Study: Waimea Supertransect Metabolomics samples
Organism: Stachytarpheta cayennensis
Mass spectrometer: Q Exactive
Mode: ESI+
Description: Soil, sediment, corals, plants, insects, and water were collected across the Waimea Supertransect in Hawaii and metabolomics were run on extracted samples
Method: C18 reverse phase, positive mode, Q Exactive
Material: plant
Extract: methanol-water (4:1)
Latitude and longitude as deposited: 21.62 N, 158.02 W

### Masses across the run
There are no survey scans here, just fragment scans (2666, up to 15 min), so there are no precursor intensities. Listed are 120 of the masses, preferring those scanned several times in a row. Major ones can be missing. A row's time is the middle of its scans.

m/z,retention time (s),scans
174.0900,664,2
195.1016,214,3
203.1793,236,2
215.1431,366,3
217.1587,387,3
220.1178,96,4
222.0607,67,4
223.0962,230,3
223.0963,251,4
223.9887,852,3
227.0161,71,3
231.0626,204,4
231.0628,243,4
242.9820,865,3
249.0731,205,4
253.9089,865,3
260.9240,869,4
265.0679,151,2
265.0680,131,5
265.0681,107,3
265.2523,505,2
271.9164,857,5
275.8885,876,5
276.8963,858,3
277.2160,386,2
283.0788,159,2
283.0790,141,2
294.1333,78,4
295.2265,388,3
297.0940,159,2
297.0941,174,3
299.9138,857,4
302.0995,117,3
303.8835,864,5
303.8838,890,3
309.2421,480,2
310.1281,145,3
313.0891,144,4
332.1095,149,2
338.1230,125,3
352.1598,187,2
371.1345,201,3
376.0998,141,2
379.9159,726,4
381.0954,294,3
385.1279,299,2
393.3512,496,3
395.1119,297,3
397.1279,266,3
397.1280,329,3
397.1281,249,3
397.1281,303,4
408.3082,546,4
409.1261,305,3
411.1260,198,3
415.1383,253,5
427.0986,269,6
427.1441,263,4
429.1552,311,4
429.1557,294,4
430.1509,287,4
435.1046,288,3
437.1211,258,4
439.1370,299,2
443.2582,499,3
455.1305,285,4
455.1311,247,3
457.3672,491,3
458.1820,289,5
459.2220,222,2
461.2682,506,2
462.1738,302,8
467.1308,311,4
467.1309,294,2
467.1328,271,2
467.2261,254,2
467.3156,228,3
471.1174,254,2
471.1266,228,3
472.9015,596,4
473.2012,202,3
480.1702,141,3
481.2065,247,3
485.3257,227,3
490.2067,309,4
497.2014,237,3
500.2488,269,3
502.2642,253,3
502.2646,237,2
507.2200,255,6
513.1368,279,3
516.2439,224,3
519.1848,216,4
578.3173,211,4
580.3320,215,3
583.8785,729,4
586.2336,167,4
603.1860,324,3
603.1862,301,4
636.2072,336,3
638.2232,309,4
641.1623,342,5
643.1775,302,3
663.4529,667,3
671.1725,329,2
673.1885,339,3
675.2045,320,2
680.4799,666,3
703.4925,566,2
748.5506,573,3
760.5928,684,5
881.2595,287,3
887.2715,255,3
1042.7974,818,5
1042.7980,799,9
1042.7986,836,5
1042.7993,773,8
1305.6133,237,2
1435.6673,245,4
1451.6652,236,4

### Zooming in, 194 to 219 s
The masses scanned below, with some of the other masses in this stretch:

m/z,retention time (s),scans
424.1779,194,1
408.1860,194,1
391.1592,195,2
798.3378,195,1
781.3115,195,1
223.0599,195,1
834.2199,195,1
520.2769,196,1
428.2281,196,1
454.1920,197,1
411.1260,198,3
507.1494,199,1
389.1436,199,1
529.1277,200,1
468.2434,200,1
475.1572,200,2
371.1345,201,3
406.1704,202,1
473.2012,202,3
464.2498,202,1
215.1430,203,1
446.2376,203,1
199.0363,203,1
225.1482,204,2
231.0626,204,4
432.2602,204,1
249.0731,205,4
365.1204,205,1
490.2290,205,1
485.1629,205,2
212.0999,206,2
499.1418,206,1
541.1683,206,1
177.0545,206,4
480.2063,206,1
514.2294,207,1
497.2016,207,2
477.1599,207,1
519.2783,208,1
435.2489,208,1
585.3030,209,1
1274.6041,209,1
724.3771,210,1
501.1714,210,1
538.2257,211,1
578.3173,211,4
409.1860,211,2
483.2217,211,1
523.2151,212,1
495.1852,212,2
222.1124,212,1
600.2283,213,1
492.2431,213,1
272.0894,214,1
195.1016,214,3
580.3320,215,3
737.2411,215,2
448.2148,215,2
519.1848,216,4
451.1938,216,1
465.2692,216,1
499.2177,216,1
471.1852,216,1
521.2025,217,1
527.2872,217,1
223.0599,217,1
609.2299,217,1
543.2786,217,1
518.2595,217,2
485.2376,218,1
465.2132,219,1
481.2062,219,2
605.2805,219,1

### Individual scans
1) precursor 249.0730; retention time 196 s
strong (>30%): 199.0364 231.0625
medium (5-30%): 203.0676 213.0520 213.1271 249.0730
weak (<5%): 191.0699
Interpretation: [M+Na]+ of C11H14O5; best candidate, uncertain: Genipin, COC(=O)C1=COC(O)C2C(CO)=CCC12. Confidence 0.58. Likely class: Prenol lipids.
Chance of each structure for C11H14O5 [M+Na]+:
- Genipin, COC(=O)C1=COC(O)C2C(CO)=CCC12 (0.58)
- COC(=O)C1=C2CCC(C)=C2C(O)OC1O (0.07)
- not listed (0.35)
Fragment ions:
- 249.0730 precursor
- 231.0625 C11H12NaO4+ loss of H2O
- 203.0676 C10H12NaO3+ loss of CH2O2

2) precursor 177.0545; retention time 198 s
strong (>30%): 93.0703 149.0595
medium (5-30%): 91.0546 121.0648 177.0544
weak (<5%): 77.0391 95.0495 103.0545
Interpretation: Composition C10H9O3+; not identified further. Confidence 1.00. Likely class: Benzofurans.
Fragment ions:
- 177.0544 precursor
- 149.0595 C9H9O2+ loss of CO
- 121.0648 C8H9O+ loss of C2O2
- 93.0703 C7H9+ loss of C3O3
- 91.0546 C7H7+ loss of C3H2O3

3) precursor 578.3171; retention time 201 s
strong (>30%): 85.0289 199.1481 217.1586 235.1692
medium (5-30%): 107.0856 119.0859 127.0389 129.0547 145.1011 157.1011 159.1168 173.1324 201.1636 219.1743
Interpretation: Ion C27H48NO12+, likely [M+NH4]+ of C27H44O12; structure open. Confidence 0.99.
Fragment ions:
- 235.1692 C15H23O2+
- 219.1743 C15H23O+
- 217.1586 C15H21O+
- 201.1636 C15H21+
- 199.1481 C15H19+
- 173.1324 C13H17+
- 159.1168 C12H15+
- 157.1011 C12H13+
- 145.1011 C11H13+
- 129.0547 C6H9O3+
- 127.0389 C6H7O3+
- 119.0859 C9H11+
- 107.0856 C8H11+
- 85.0289 C4H5O2+

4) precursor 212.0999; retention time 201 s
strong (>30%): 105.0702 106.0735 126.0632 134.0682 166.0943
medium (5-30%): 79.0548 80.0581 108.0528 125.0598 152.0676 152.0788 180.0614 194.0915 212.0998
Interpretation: Composition C11H15O4+; not identified further. What was isolated is the M+1 isotope of that ion.

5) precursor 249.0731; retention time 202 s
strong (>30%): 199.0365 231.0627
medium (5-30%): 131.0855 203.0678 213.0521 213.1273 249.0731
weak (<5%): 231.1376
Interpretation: [M+Na]+ of C11H14O5; best candidate, uncertain: Genipin, COC(=O)C1=COC(O)C2C(CO)=CCC12. Confidence 0.58. Likely class: Prenol lipids.
Chance of each structure for C11H14O5 [M+Na]+:
- Genipin, COC(=O)C1=COC(O)C2C(CO)=CCC12 (0.58)
- COC(=O)C1=C2CCC(C)=C2C(O)OC1O (0.07)
- not listed (0.35)
Fragment ions:
- 249.0731 precursor
- 231.0627 C11H12NaO4+ loss of H2O
- 203.0678 C10H12NaO3+ loss of CH2O2
- 131.0855 C10H11+

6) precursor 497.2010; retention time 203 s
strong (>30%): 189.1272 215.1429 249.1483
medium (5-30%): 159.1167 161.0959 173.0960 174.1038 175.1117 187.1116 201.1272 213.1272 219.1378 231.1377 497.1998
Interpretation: Composition C24H33O11+; not identified further. Confidence 0.94.
Fragment ions:
- 497.1998 precursor
- 249.1483 C15H21O3+
- 231.1377 C15H19O2+
- 219.1378 C14H19O2+
- 215.1429 C15H19O+
- 213.1272 C15H17O+
- 201.1272 C14H17O+
- 189.1272 C13H17O+
- 187.1116 C13H15O+
- 175.1117 C12H15O+
- 174.1038 C12H14O+•
- 173.0960 C12H13O+
- 161.0959 C11H13O+
- 159.1167 C12H15+

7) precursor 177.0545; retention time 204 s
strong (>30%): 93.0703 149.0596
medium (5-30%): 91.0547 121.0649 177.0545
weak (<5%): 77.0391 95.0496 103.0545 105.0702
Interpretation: Composition C10H9O3+; not identified further. Confidence 1.00. Likely class: Benzofurans.
Fragment ions:
- 177.0545 precursor
- 149.0596 C9H9O2+ loss of CO
- 121.0649 C8H9O+ loss of C2O2
- 93.0703 C7H9+ loss of C3O3
- 91.0547 C7H7+ loss of C3H2O3

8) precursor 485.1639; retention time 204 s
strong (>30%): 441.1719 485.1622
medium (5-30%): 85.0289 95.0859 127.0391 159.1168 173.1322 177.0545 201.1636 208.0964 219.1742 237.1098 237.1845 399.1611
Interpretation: Ion C20H30NaO12+, likely [M+Na]+ of C20H30O12; structure open. Confidence 0.93.
Fragment ions:
- 485.1622 precursor
- 237.1845 C15H25O2+
- 237.1098 C11H18NaO4+
- 219.1742 C15H23O+
- 201.1636 C15H21+
- 177.0545 C10H9O3+
- 173.1322 C13H17+
- 159.1168 C12H15+
- 127.0391 C6H7O3+
- 95.0859 C7H11+
- 85.0289 C4H5O2+

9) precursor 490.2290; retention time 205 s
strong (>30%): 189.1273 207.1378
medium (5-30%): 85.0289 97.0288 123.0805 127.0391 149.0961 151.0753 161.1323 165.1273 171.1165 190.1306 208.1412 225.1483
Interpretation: Ion C22H36NO11+, likely [M+NH4]+ of C22H32O11; structure open. Confidence 0.98.
Fragment ions:
- 225.1483 C13H21O3+
- 207.1378 C13H19O2+
- 189.1273 C13H17O+
- 171.1165 C13H15+
- 165.1273 C11H17O+
- 161.1323 C12H17+
- 151.0753 C9H11O2+
- 149.0961 C10H13O+
- 127.0391 C6H7O3+
- 123.0805 C8H11O+
- 97.0288 C5H5O2+
- 85.0289 C4H5O2+

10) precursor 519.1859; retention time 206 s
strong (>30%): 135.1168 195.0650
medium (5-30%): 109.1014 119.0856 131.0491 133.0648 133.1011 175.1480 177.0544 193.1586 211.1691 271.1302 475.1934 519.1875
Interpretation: Composition C26H31O11+; not identified further. This ion alone may not settle the call. Confidence 0.95.
Fragment ions:
- 519.1875 precursor
- 211.1691 C13H23O2+
- 195.0650 C10H11O4+
- 193.1586 C13H21O+
- 177.0544 C10H9O3+
- 175.1480 C13H19+
- 135.1168 C10H15+
- 133.1011 C10H13+
- 133.0648 C9H9O+
- 131.0491 C9H7O+
- 119.0856 C9H11+
- 109.1014 C8H13+

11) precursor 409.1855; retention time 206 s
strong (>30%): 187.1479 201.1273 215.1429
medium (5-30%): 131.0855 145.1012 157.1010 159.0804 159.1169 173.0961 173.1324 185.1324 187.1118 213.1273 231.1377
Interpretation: Composition C21H29O8+; not identified further. Confidence 0.96.
Fragment ions:
- 231.1377 C15H19O2+
- 215.1429 C15H19O+
- 213.1273 C15H17O+
- 201.1273 C14H17O+
- 187.1479 C14H19+
- 187.1118 C13H15O+
- 185.1324 C14H17+
- 173.1324 C13H17+
- 173.0961 C12H13O+
- 159.1169 C12H15+
- 159.0804 C11H11O+
- 157.1010 C12H13+
- 145.1012 C11H13+
- 131.0855 C10H11+

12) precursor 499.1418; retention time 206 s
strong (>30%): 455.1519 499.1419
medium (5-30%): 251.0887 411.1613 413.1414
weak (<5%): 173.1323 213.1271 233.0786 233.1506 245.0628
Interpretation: Ion C20H28NaO13+, likely [M+Na]+ of C20H28O13; structure open. Confidence 0.97.
Fragment ions:
- 499.1419 precursor
- 455.1519 C19H28NaO11+ loss of CO2
- 413.1414 C17H26NaO10+ loss of C3H2O3
- 251.0887 C11H16NaO5+
- 233.0786 C11H14NaO4+

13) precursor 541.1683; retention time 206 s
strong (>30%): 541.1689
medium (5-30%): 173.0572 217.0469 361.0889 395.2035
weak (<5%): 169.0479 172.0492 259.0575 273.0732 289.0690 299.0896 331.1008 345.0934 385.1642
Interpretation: Ion C26H30NaO11+, likely [M+Na]+ of C26H30O11; structure open. Confidence 0.95.
Fragment ions:
- 541.1689 precursor
- 385.1642 C22H25O6+
- 361.0889 C16H18NaO8+
- 331.1008 C12H20NaO9+
- 299.0896 C15H16NaO5+
- 289.0690 C13H14NaO6+
- 273.0732 C13H14NaO5+
- 259.0575 C12H12NaO5+
- 217.0469 C10H10NaO4+
- 173.0572 C9H10NaO2+
- 172.0492 C9H9NaO2+•
- 169.0479 C6H10NaO4+

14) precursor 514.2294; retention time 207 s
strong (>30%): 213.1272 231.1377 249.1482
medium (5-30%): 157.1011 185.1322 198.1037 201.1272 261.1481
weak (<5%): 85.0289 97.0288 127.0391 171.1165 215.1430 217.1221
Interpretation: Ion C24H36NO11+, likely [M+NH4]+ of C24H32O11; structure open. Confidence 0.98.
Fragment ions:
- 261.1481 C16H21O3+
- 249.1482 C15H21O3+
- 231.1377 C15H19O2+
- 215.1430 C15H19O+
- 213.1272 C15H17O+
- 201.1272 C14H17O+
- 198.1037 C14H14O+•
- 185.1322 C14H17+
- 157.1011 C12H13+
- 127.0391 C6H7O3+
- 85.0289 C4H5O2+

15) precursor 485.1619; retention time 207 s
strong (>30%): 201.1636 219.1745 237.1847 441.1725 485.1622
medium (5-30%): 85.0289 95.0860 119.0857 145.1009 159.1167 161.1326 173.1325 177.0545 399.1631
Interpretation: Ion C20H30NaO12+, likely [M+Na]+ of C20H30O12; structure open. Confidence 0.92.
Fragment ions:
- 485.1622 precursor
- 441.1725 C19H30NaO10+ loss of CO2
- 399.1631 C17H28NaO9+ loss of C3H2O3
- 237.1847 C15H25O2+
- 219.1745 C15H23O+
- 201.1636 C15H21+
- 177.0545 C10H9O3+
- 173.1325 C13H17+
- 161.1326 C12H17+
- 159.1167 C12H15+
- 145.1009 C11H13+
- 119.0857 C9H11+
- 95.0860 C7H11+
- 85.0289 C4H5O2+

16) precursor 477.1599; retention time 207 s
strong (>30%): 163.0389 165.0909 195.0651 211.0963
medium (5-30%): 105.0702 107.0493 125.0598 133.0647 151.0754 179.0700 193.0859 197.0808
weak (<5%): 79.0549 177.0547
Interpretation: Comes out with scan 12, and together they fit one molecule, C20H28O13, as [M+Na]+ there and [M+H]+ here. That would make the ion C20H29O13+.
Fragment ions:
- 211.0963 C11H15O4+
- 197.0808 C10H13O4+
- 195.0651 C10H11O4+
- 193.0859 C11H13O3+
- 179.0700 C10H11O3+
- 177.0547 C10H9O3+
- 165.0909 C10H13O2+
- 163.0389 C9H7O3+
- 151.0754 C9H11O2+
- 133.0647 C9H9O+
- 125.0598 C7H9O2+
- 107.0493 C7H7O+
- 105.0702 C8H9+
- 79.0549 C6H7+

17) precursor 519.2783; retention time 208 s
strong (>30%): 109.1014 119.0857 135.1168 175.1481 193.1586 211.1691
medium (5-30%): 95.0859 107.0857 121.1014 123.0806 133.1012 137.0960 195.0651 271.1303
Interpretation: Ion C25H43O11+, likely [M+H]+ of C25H42O11; structure open. Confidence 0.94. Likely class: Fatty Acyls.
Fragment ions:
- 211.1691 C13H23O2+
- 195.0651 C10H11O4+
- 193.1586 C13H21O+
- 175.1481 C13H19+
- 137.0960 C9H13O+
- 135.1168 C10H15+
- 133.1012 C10H13+
- 123.0806 C8H11O+
- 121.1014 C9H13+
- 119.0857 C9H11+
- 109.1014 C8H13+
- 107.0857 C8H11+
- 95.0859 C7H11+

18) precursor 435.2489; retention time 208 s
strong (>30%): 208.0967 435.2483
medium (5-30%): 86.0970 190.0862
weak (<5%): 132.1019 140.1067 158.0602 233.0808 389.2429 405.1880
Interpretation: Ion formula probably C23H35N2O6+. Confidence 0.87.
Chance of each structure for C23H34N2O6 [M+H]+:
- CCC(C)C(C(=O)O)N(C(=O)CCCCCO)C(=O)C(Cc1ccccc1)NC(C)=O (in silico) (0.13)
- not listed (0.87)
Fragment ions:
- 435.2483 precursor
- 389.2429 C22H33N2O4+ loss of CH2O2
- 208.0967 C11H14NO3+
- 190.0862 C11H12NO2+
- 158.0602 C10H8NO+
- 132.1019 C6H14NO2+
- 86.0970 C5H12N+

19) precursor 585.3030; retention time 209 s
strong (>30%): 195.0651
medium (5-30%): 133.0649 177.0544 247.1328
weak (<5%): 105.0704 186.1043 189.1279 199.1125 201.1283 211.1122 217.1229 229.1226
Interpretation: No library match. Formula candidates: C31H46NaO9+ 0.32.

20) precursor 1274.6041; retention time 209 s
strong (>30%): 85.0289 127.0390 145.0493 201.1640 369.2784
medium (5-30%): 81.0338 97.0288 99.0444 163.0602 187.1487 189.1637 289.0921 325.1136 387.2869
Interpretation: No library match. No confident formula. By mass alone: 163.0602 C6H11O5+, 127.0390 C6H7O3+, 99.0444 C5H7O2+, 97.0288 C5H5O2+, 85.0289 C4H5O2+, 81.0338 C5H5O+.

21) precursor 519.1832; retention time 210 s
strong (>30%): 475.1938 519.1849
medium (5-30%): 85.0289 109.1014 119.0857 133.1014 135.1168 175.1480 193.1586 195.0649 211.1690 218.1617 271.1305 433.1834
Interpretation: Ion C24H32NaO11+, likely [M+Na]+ of C24H32O11; structure open. Confidence 0.95.
Fragment ions:
- 519.1849 precursor
- 475.1938 C23H32NaO9+ loss of CO2
- 433.1834 C21H30NaO8+ loss of C3H2O3
- 271.1305 C15H20NaO3+
- 211.1690 C13H23O2+
- 195.0649 C10H11O4+
- 193.1586 C13H21O+
- 175.1480 C13H19+
- 135.1168 C10H15+
- 133.1014 C10H13+
- 119.0857 C9H11+
- 109.1014 C8H13+
- 85.0289 C4H5O2+

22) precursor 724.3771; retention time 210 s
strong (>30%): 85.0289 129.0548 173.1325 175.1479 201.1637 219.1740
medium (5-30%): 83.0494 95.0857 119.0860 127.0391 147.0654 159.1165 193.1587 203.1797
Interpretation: Ion C33H58NO16+, likely [M+NH4]+ of C33H54O16; structure open. Confidence 0.97. Likely class: Prenol lipids.
Chance of each structure for C33H54O16 [M+NH4]+:
- CC(C=CC1=C(C)CC(OC2OC(CO)C(O)C(O)C2O)CC1(C)C)=CCOC1OC(COC2OC(C)C(O)C(O)C2O)C(O)C(O)C1O (0.14)
- not listed (0.86)
Fragment ions:
- 219.1740 C15H23O+
- 203.1797 C15H23+
- 201.1637 C15H21+
- 193.1587 C13H21O+
- 175.1479 C13H19+
- 173.1325 C13H17+
- 159.1165 C12H15+
- 147.0654 C6H11O4+
- 129.0548 C6H9O3+
- 127.0391 C6H7O3+
- 119.0860 C9H11+
- 95.0857 C7H11+
- 85.0289 C4H5O2+
- 83.0494 C5H7O+

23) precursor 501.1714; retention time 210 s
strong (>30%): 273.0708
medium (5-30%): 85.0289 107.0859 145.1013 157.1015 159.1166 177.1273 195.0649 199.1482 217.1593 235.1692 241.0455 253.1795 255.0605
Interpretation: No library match. No confident formula. By mass alone: 159.1166 C12H15+, 157.1015 C12H13+, 145.1013 C11H13+, 107.0859 C8H11+, 85.0289 C4H5O2+.

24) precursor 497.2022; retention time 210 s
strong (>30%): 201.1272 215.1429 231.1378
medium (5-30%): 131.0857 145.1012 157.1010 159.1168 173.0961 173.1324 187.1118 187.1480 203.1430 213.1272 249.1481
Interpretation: Elutes with scan 14, and the two masses fit one molecule, C24H32O11, as [M+NH4]+ there and [M+H]+ here. The ion is then C24H33O11+.
Fragment ions:
- 249.1481 C15H21O3+
- 231.1378 C15H19O2+
- 215.1429 C15H19O+
- 213.1272 C15H17O+
- 203.1430 C14H19O+
- 201.1272 C14H17O+
- 187.1480 C14H19+
- 187.1118 C13H15O+
- 173.1324 C13H17+
- 173.0961 C12H13O+
- 159.1168 C12H15+
- 157.1010 C12H13+
- 145.1012 C11H13+
- 131.0857 C10H11+

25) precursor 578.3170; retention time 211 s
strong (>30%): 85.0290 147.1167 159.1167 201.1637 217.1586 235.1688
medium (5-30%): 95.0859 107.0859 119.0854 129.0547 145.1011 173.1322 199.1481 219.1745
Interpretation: Ion C27H48NO12+, likely [M+NH4]+ of C27H44O12; structure open. Confidence 0.99.
Fragment ions:
- 235.1688 C15H23O2+
- 219.1745 C15H23O+
- 217.1586 C15H21O+
- 201.1637 C15H21+
- 199.1481 C15H19+
- 173.1322 C13H17+
- 159.1167 C12H15+
- 147.1167 C11H15+
- 145.1011 C11H13+
- 129.0547 C6H9O3+
- 119.0854 C9H11+
- 107.0859 C8H11+
- 95.0859 C7H11+
- 85.0290 C4H5O2+

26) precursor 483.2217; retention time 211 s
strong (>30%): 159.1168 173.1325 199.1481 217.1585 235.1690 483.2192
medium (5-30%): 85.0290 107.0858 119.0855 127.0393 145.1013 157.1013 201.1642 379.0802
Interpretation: Composition C24H35O10+; not identified further. Confidence 0.98.
Fragment ions:
- 483.2192 precursor
- 235.1690 C15H23O2+
- 217.1585 C15H21O+
- 201.1642 C15H21+
- 199.1481 C15H19+
- 173.1325 C13H17+
- 159.1168 C12H15+
- 157.1013 C12H13+
- 145.1013 C11H13+
- 127.0393 C6H7O3+
- 119.0855 C9H11+
- 107.0858 C8H11+
- 85.0290 C4H5O2+

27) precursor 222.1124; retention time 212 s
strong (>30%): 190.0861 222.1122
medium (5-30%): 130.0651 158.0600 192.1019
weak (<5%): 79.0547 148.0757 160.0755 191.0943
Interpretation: Composition C12H16NO3+; not identified further. Confidence 1.00.
Fragment ions:
- 222.1122 precursor
- 192.1019 C11H14NO2+ loss of CH2O
- 190.0861 C11H12NO2+ loss of CH4O
- 158.0600 C10H8NO+
- 130.0651 C9H8N+ loss of C3H8O3

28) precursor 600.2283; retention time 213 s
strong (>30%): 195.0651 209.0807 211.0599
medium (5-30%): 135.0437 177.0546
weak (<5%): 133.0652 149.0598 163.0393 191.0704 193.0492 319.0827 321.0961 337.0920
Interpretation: Ion C27H38NO14+, likely [M+NH4]+ of C27H34O14; structure open. Confidence 0.99.
Fragment ions:
- 211.0599 C10H11O5+
- 209.0807 C11H13O4+
- 195.0651 C10H11O4+
- 193.0492 C10H9O4+
- 177.0546 C10H9O3+
- 149.0598 C9H9O2+
- 135.0437 C8H7O2+

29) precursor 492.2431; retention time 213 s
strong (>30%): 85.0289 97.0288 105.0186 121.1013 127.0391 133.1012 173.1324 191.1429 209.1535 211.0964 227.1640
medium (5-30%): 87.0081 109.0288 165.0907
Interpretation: Ion C22H38NO11+, likely [M+NH4]+ of C22H34O11; structure open. Confidence 0.95.
Fragment ions:
- 227.1640 C13H23O3+
- 211.0964 C11H15O4+
- 209.1535 C13H21O2+
- 191.1429 C13H19O+
- 173.1324 C13H17+
- 165.0907 C10H13O2+
- 133.1012 C10H13+
- 127.0391 C6H7O3+
- 121.1013 C9H13+
- 109.0288 C6H5O2+
- 105.0186 C3H5O4+
- 97.0288 C5H5O2+
- 87.0081 C3H3O3+
- 85.0289 C4H5O2+

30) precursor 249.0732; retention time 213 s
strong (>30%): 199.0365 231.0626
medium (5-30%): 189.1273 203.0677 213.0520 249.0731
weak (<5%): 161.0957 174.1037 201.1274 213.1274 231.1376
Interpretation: [M+Na]+ of C11H14O5; best candidate, uncertain: Genipin, COC(=O)C1=COC(O)C2C(CO)=CCC12. Confidence 0.58. Likely class: Prenol lipids.
Chance of each structure for C11H14O5 [M+Na]+:
- Genipin, COC(=O)C1=COC(O)C2C(CO)=CCC12 (0.58)
- COC(=O)C1=C2CCC(C)=C2C(O)OC1O (0.07)
- not listed (0.35)
Fragment ions:
- 249.0731 precursor
- 231.0626 C11H12NaO4+ loss of H2O
- 203.0677 C10H12NaO3+ loss of CH2O2

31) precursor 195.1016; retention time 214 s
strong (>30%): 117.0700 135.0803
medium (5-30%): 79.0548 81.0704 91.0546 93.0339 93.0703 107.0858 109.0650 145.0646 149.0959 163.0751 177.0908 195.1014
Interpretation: Composition C11H15O3+; not identified further. Confidence 1.00.
Fragment ions:
- 195.1014 precursor
- 177.0908 C11H13O2+ loss of H2O
- 163.0751 C10H11O2+ loss of CH4O
- 149.0959 C10H13O+ loss of CH2O2
- 145.0646 C10H9O+
- 135.0803 C9H11O+ loss of C2H4O2
- 117.0700 C9H9+ loss of C2H6O3
- 109.0650 C7H9O+ loss of C4H6O2
- 107.0858 C8H11+ loss of C3H4O3
- 93.0703 C7H9+
- 93.0339 C6H5O+
- 91.0546 C7H7+
- 81.0704 C6H9+
- 79.0548 C6H7+

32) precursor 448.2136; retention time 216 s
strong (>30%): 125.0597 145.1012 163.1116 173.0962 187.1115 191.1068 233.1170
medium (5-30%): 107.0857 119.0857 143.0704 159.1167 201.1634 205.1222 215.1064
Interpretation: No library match. No confident formula. By mass alone: 163.1116 C11H15O+, 159.1167 C12H15+, 145.1012 C11H13+, 143.0704 C7H11O3+, 125.0597 C7H9O2+, 119.0857 C9H11+, 107.0857 C8H11+.

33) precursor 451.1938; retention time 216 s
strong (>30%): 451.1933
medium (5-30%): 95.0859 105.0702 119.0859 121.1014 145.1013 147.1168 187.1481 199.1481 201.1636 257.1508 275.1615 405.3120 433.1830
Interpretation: Ion C21H32NaO9+, likely [M+Na]+ of C21H32O9; structure open. Confidence 0.90.
Fragment ions:
- 451.1933 precursor
- 433.1830 C21H30NaO8+ loss of H2O
- 275.1615 C15H24NaO3+
- 257.1508 C15H22NaO2+
- 201.1636 C15H21+
- 199.1481 C15H19+
- 187.1481 C14H19+
- 147.1168 C11H15+
- 145.1013 C11H13+
- 121.1014 C9H13+
- 119.0859 C9H11+
- 105.0702 C8H9+
- 95.0859 C7H11+

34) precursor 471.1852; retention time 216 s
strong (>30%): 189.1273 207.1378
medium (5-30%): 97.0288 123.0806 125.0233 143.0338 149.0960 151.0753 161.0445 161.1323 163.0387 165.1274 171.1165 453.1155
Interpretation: Composition C22H31O11+; not identified further. Confidence 0.98.
Fragment ions:
- 207.1378 C13H19O2+
- 189.1273 C13H17O+
- 171.1165 C13H15+
- 165.1274 C11H17O+
- 163.0387 C9H7O3+
- 161.1323 C12H17+
- 161.0445 C6H9O5+
- 151.0753 C9H11O2+
- 149.0960 C10H13O+
- 143.0338 C6H7O4+
- 125.0233 C6H5O3+
- 123.0806 C8H11O+
- 97.0288 C5H5O2+

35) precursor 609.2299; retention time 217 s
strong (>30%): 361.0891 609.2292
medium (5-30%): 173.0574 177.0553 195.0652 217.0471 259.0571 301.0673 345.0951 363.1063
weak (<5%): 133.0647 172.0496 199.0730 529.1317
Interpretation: Ion C31H38NaO11+, likely [M+Na]+ of C31H38O11; structure open. Confidence 0.92.
Fragment ions:
- 609.2292 precursor
- 363.1063 C16H20NaO8+
- 361.0891 C16H18NaO8+
- 345.0951 C16H18NaO7+
- 259.0571 C12H12NaO5+
- 217.0471 C10H10NaO4+
- 195.0652 C10H11O4+
- 177.0553 C10H9O3+
- 173.0574 C9H10NaO2+
- 133.0647 C9H9O+

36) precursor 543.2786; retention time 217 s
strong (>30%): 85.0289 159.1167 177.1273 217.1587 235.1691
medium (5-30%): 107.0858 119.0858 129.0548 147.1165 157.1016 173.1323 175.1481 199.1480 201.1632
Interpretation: Composition C27H43O11+; not identified further. Confidence 0.99.
Fragment ions:
- 235.1691 C15H23O2+
- 217.1587 C15H21O+
- 201.1632 C15H21+
- 199.1480 C15H19+
- 177.1273 C12H17O+
- 175.1481 C13H19+
- 173.1323 C13H17+
- 159.1167 C12H15+
- 157.1016 C12H13+
- 147.1165 C11H15+
- 129.0548 C6H9O3+
- 119.0858 C9H11+
- 107.0858 C8H11+
- 85.0289 C4H5O2+

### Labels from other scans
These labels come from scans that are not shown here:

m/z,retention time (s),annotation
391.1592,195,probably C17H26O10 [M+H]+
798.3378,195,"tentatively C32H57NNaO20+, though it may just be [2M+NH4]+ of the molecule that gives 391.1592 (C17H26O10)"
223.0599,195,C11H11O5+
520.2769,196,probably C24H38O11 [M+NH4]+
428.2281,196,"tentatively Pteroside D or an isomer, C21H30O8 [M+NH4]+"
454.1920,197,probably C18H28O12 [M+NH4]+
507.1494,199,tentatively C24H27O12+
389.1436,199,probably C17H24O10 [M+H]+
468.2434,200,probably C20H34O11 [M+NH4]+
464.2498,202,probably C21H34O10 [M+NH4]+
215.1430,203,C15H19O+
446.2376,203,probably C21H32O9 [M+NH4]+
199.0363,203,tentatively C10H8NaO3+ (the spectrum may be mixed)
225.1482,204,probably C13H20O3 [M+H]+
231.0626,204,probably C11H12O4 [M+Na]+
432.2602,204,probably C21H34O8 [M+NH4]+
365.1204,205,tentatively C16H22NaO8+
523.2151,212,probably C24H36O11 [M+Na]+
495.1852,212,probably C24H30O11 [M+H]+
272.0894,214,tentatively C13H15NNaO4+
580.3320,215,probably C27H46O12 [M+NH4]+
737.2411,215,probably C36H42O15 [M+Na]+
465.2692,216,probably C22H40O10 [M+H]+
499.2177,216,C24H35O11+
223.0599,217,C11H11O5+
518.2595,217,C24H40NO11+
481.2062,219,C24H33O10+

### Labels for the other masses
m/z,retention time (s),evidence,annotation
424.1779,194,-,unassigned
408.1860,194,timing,probably [M+NH4]+ of the molecule that gives 391.1592 (C17H26O10)
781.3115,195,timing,probably [2M+H]+ of the molecule that gives 391.1592 (C17H26O10)
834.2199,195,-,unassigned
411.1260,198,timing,probably [M+Na]+ of the molecule that gives 389.1436 (C17H24O10)
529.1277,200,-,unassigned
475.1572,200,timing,probably [2M+Na]+ of the molecule that gives 249.0731 (tentatively Genipin)
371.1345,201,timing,probably [M+H-H2O]+ of the molecule that gives 389.1436 (C17H24O10)
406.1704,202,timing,probably [M+NH4]+ of the molecule that gives 389.1436 (C17H24O10)
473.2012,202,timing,probably [M+H]+ of the molecule that gives 490.2290 (C22H32O11)
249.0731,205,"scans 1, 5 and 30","tentatively Genipin, C11H14O5 [M+Na]+"
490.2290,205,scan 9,probably C22H32O11 [M+NH4]+
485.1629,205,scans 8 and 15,probably C20H30O12 [M+Na]+
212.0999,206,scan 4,perhaps an isotope peak of C11H15O4+
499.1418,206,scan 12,probably C20H28O13 [M+Na]+
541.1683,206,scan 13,probably C26H30O11 [M+Na]+
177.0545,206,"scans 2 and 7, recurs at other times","C10H9O3+ (perhaps background, or a peak's tail)"
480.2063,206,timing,probably [M+NH4]+ of the molecule that gives 485.1629 (C20H30O12)
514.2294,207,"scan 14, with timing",probably [M+NH4]+ of the molecule that gives 497.2016 (C24H32O11)
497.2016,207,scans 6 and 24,probably C24H32O11 [M+H]+
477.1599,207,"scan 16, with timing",probably [M+H]+ of the molecule that gives 499.1418 (C20H28O13)
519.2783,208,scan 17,probably C25H42O11 [M+H]+
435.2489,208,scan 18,tentatively C23H35N2O6+
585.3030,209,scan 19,unassigned
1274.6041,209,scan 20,unassigned
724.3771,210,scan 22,probably C33H54O16 [M+NH4]+
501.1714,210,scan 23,unassigned
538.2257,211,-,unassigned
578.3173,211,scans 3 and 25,probably C27H44O12 [M+NH4]+
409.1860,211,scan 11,C21H29O8+
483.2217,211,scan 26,C24H35O10+
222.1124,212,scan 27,C12H16NO3+
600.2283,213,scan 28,probably C27H34O14 [M+NH4]+
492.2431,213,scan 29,probably C22H34O11 [M+NH4]+
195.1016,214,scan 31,C11H15O3+
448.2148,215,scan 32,unassigned
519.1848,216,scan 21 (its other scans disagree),probably C24H32O11 [M+Na]+
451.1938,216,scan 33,probably C21H32O9 [M+Na]+
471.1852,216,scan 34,C22H31O11+
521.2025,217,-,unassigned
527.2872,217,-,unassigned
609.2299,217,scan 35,probably C31H38O11 [M+Na]+
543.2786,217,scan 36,C27H43O11+
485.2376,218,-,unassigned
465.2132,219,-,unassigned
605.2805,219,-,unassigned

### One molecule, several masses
- At 195 s, 3 masses probably come from one molecule, C17H26O10: 391.1592 [M+H]+, 408.1860 [M+NH4]+ and 781.3115 [2M+H]+.
- At 199 s, 4 masses probably come from one molecule, C17H24O10: 389.1436 [M+H]+, 411.1260 [M+Na]+, 406.1704 [M+NH4]+ and 371.1345 [M+H-H2O]+.
- At 205 s, 2 masses probably come from one molecule, tentatively Genipin (C11H14O5): 249.0731 [M+Na]+ and 475.1572 [2M+Na]+.
- At 205 s, 2 masses probably come from one molecule, C22H32O11: 490.2290 [M+NH4]+ and 473.2012 [M+H]+.
- At 205 s, 2 masses probably come from one molecule, C20H30O12: 485.1629 [M+Na]+ and 480.2063 [M+NH4]+.
- At 206 s, 2 masses probably come from one molecule, C20H28O13: 499.1418 [M+Na]+ and 477.1599 [M+H]+.
- At 207 s, 2 masses probably come from one molecule, C24H32O11: 497.2016 [M+H]+ and 514.2294 [M+NH4]+.